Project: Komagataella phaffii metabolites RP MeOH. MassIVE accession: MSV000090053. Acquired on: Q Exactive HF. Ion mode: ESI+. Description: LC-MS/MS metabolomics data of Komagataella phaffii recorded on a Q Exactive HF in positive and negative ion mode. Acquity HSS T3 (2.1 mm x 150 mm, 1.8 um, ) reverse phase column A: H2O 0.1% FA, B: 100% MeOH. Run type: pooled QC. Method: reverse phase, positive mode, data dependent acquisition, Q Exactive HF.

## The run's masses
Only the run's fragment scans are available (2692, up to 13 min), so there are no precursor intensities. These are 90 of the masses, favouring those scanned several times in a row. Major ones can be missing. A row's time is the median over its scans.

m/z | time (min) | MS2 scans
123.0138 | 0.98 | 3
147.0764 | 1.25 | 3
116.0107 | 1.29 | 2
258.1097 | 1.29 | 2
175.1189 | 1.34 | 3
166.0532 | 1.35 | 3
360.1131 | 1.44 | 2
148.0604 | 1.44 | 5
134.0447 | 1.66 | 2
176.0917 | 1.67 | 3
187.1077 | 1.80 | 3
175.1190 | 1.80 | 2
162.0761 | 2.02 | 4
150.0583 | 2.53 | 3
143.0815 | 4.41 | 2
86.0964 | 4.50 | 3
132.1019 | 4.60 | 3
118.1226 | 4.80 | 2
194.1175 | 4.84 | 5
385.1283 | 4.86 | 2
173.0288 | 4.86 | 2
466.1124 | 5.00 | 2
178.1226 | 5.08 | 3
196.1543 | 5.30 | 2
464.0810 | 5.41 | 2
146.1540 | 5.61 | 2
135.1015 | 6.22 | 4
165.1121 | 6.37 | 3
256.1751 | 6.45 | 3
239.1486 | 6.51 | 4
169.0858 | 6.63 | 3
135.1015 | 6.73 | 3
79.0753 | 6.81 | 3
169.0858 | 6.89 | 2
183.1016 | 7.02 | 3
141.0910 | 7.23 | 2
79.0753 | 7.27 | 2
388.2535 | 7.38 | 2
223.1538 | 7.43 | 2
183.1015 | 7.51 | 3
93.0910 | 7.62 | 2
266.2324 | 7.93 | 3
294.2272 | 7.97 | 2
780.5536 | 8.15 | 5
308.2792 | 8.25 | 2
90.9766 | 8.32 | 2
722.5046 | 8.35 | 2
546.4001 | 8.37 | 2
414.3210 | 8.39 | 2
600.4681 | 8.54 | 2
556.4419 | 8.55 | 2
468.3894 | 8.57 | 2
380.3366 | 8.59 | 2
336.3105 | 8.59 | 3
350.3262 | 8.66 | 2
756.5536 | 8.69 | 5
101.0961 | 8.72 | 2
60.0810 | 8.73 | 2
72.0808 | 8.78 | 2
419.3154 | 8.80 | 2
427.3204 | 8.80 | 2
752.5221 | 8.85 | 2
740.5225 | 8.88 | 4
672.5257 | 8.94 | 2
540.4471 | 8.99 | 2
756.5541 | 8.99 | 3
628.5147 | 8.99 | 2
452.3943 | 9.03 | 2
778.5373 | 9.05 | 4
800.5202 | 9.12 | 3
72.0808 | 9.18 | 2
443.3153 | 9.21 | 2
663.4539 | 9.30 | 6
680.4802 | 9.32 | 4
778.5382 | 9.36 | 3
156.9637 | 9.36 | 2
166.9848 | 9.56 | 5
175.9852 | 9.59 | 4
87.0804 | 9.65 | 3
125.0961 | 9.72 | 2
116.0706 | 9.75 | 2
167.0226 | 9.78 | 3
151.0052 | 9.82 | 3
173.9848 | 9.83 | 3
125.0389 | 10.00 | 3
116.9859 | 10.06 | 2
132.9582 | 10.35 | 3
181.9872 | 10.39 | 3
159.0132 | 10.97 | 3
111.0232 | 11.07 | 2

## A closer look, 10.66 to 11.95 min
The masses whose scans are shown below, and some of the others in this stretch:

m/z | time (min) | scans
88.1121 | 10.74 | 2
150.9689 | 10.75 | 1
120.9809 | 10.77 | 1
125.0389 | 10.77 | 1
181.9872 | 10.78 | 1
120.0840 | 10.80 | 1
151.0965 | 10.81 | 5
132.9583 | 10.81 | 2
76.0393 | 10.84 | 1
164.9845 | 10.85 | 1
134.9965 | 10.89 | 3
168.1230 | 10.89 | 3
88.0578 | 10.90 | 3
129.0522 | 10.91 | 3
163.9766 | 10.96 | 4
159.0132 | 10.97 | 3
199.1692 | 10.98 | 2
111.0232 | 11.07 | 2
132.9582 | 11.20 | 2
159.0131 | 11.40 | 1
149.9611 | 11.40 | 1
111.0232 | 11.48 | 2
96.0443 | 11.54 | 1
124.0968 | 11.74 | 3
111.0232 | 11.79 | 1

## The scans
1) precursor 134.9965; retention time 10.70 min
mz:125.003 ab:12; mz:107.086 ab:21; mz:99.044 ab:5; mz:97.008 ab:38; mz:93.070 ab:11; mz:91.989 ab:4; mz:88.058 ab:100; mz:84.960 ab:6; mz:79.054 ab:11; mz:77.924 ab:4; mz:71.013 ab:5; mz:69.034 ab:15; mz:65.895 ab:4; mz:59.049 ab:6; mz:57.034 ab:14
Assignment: Unknown.

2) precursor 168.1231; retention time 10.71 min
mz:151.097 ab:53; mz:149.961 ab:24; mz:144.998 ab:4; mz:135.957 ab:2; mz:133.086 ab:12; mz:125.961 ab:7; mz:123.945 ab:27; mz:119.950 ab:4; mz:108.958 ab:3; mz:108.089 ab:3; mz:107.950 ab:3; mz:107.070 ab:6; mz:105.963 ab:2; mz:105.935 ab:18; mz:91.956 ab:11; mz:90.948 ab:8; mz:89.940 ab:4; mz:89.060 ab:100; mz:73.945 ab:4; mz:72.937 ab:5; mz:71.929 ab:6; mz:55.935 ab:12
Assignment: [M+NH4]+ of C6H14O4; a weak lead is Triethylene glycol, OCCOCCOCCO or something close to it. Estimated probability 0.53.
Peak formulas, by exact mass:
m/z 89.060 C4H9O2+
m/z 107.070 C4H11O3+
m/z 133.086 C6H13O3+
m/z 151.097 C6H15O4+
Candidates for C6H14O4 [M+NH4]+, with the chance of each:
Triethylene glycol, OCCOCCOCCO 0.48
other 0.52

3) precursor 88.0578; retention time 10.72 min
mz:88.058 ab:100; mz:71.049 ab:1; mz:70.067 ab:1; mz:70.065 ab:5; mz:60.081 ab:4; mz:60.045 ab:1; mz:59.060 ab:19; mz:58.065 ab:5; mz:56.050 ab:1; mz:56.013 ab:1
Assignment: Unassigned.

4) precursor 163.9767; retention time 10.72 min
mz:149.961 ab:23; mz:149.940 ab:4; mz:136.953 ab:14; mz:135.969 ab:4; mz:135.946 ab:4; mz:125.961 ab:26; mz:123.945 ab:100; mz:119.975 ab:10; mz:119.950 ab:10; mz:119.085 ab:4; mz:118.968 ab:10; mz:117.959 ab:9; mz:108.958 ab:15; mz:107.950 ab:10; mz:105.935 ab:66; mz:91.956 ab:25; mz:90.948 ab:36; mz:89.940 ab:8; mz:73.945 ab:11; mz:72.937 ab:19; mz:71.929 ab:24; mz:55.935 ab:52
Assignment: Likely inorganic or metal-containing ion. Estimated probability 0.80.

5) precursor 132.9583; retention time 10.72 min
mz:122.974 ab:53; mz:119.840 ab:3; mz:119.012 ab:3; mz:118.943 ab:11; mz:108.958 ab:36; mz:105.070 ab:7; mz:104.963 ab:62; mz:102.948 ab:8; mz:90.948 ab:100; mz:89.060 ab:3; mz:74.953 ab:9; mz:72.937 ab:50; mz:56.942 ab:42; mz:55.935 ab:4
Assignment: Likely inorganic or metal-containing ion. Estimated probability 0.80.

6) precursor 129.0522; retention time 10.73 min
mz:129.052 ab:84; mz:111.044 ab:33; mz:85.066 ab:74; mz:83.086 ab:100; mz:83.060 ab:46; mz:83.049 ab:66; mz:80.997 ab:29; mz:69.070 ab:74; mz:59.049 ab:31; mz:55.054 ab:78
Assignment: Best ion formula, uncertain: C4H10NaO3+.

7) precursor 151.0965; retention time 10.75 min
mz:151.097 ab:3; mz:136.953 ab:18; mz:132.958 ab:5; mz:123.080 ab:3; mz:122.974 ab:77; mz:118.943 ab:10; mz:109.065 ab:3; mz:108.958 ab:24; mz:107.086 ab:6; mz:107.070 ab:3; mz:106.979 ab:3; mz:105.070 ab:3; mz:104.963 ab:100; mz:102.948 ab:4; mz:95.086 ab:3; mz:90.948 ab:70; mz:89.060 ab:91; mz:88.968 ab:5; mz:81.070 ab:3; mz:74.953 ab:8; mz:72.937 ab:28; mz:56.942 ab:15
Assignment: Likely formula C6H14O4 ([M+H]+, ion C6H15O4+). Some main peaks are unassigned, so the spectrum may be mixed.

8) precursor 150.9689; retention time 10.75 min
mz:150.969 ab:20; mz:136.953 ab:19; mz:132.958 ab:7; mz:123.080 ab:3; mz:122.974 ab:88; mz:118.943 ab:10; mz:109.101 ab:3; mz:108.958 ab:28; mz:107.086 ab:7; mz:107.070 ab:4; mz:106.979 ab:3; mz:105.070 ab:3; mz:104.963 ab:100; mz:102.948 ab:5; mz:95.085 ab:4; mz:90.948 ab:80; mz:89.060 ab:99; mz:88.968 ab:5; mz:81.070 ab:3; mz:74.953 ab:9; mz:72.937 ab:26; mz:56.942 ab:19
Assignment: Likely iron adduct ion: FeC2H7O4+. Estimated probability 0.96.

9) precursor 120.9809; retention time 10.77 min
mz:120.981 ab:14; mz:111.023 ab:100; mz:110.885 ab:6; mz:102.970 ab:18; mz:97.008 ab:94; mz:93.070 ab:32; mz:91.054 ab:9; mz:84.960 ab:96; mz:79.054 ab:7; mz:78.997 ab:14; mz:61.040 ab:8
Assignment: Mass differences fit H2O to 102.970, 2 H2O to 84.960.

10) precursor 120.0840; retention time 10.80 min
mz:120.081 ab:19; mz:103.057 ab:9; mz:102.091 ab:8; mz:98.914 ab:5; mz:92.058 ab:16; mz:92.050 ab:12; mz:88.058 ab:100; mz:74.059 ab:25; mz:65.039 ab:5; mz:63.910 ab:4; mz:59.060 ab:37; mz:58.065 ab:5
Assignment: Best ion formula, uncertain: C5H14NS+. The call may need more than this one scan.

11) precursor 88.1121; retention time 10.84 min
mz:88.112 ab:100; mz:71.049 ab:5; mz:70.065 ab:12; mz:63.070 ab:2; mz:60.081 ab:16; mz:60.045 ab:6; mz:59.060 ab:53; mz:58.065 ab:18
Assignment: Likely formula C5H13N ([M+H]+, ion C5H14N+).

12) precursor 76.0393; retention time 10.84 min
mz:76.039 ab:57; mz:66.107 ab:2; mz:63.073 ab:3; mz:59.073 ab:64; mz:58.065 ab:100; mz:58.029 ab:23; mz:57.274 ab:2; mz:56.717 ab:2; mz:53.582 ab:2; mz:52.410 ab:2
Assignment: The ion is C2H6NO2+. Some main peaks are unassigned, so the spectrum may be mixed.

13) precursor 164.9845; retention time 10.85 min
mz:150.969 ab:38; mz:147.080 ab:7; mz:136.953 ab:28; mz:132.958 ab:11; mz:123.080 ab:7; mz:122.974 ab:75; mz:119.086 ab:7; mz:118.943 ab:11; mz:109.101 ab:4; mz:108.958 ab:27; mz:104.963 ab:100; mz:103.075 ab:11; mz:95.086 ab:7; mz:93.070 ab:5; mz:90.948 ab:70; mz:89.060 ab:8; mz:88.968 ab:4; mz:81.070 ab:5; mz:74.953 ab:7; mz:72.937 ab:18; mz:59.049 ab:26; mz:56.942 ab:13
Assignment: Likely iron adduct ion: FeC3H9O4+. Estimated probability 0.97.

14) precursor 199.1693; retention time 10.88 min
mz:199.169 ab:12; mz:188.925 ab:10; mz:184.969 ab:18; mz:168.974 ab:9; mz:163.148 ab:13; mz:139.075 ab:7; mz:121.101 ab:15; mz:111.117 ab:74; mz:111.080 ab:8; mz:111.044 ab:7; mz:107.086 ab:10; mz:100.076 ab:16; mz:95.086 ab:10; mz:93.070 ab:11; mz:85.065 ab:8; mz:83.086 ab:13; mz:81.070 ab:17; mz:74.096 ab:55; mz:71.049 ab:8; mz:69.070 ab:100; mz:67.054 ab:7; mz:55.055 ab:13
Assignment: Likely formula C12H22O2 ([M+H]+, ion C12H23O2+). Estimated probability 0.85.
Peak formulas, by exact mass:
m/z 55.055 C4H7+
m/z 67.054 C5H7+
m/z 69.070 C5H9+
m/z 71.049 C4H7O+
m/z 81.070 C6H9+
m/z 83.086 C6H11+
m/z 85.065 C5H9O+
m/z 93.070 C7H9+
m/z 95.086 C7H11+
m/z 107.086 C8H11+
m/z 111.080 C7H11O+
m/z 111.117 C8H15+
m/z 121.101 C9H13+
m/z 163.148 C12H19+
m/z 199.169 precursor

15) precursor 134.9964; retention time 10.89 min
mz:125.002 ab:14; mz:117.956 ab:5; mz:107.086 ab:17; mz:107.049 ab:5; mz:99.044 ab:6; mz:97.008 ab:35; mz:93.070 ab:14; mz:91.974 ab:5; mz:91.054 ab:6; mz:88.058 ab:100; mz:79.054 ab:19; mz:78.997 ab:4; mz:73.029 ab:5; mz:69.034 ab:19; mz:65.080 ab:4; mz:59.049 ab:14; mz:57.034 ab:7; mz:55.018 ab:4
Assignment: No annotation.

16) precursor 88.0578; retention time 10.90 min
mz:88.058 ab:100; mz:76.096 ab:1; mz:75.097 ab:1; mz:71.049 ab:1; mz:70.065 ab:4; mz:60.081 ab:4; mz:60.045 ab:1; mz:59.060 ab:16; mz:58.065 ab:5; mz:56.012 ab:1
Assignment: No annotation.

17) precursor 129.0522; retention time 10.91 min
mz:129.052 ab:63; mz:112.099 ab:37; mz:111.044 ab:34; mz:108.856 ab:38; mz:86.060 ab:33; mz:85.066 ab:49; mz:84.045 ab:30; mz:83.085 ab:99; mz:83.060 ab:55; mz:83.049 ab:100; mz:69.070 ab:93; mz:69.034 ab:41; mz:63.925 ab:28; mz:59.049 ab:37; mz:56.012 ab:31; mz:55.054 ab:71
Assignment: Best ion formula, uncertain: C4H10NaO3+.

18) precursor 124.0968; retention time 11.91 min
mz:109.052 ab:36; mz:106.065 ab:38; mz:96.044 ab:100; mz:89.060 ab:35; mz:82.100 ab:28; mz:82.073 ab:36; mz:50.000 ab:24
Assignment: Best ion formula, uncertain: C4H14NO3+. A better scan would help confirm this.

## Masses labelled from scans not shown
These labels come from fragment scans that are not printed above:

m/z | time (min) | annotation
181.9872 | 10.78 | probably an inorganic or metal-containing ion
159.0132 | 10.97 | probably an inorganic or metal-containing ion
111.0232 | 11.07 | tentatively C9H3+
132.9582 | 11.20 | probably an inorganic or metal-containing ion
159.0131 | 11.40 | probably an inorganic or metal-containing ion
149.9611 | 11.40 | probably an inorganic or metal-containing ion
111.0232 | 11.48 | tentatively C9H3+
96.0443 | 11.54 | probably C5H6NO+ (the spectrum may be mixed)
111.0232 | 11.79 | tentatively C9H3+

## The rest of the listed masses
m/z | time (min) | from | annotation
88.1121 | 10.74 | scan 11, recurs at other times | probably C5H13N [M+H]+ (perhaps background, or a peak's tail)
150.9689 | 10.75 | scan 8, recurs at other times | probably an iron adduct ion (perhaps background, or a peak's tail)
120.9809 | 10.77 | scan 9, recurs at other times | no label (perhaps background, or a peak's tail)
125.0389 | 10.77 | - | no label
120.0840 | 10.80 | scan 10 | tentatively C5H14NS+
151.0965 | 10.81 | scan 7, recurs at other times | probably C6H14O4 [M+H]+ (the spectrum may be mixed) (perhaps background, or a peak's tail)
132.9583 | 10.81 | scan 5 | probably an inorganic or metal-containing ion
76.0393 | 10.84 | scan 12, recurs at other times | probably C2H6NO2+ (the spectrum may be mixed) (perhaps background, or a peak's tail)
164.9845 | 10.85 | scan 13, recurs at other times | probably an iron adduct ion (perhaps background, or a peak's tail)
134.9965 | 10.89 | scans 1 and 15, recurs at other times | no label (perhaps background, or a peak's tail)
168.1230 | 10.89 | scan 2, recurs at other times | tentatively Triethylene glycol or an isomer, C6H14O4 [M+NH4]+, usually a lab contaminant (perhaps background, or a peak's tail)
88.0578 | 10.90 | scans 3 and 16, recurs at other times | no label (perhaps background, or a peak's tail)
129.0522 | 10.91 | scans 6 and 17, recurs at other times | tentatively C4H10NaO3+ (perhaps background, or a peak's tail)
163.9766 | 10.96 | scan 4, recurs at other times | probably an inorganic or metal-containing ion (perhaps background, or a peak's tail)
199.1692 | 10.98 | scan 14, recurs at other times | probably C12H22O2 [M+H]+ (perhaps background, or a peak's tail)
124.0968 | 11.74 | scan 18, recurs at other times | tentatively C4H14NO3+ (perhaps background, or a peak's tail)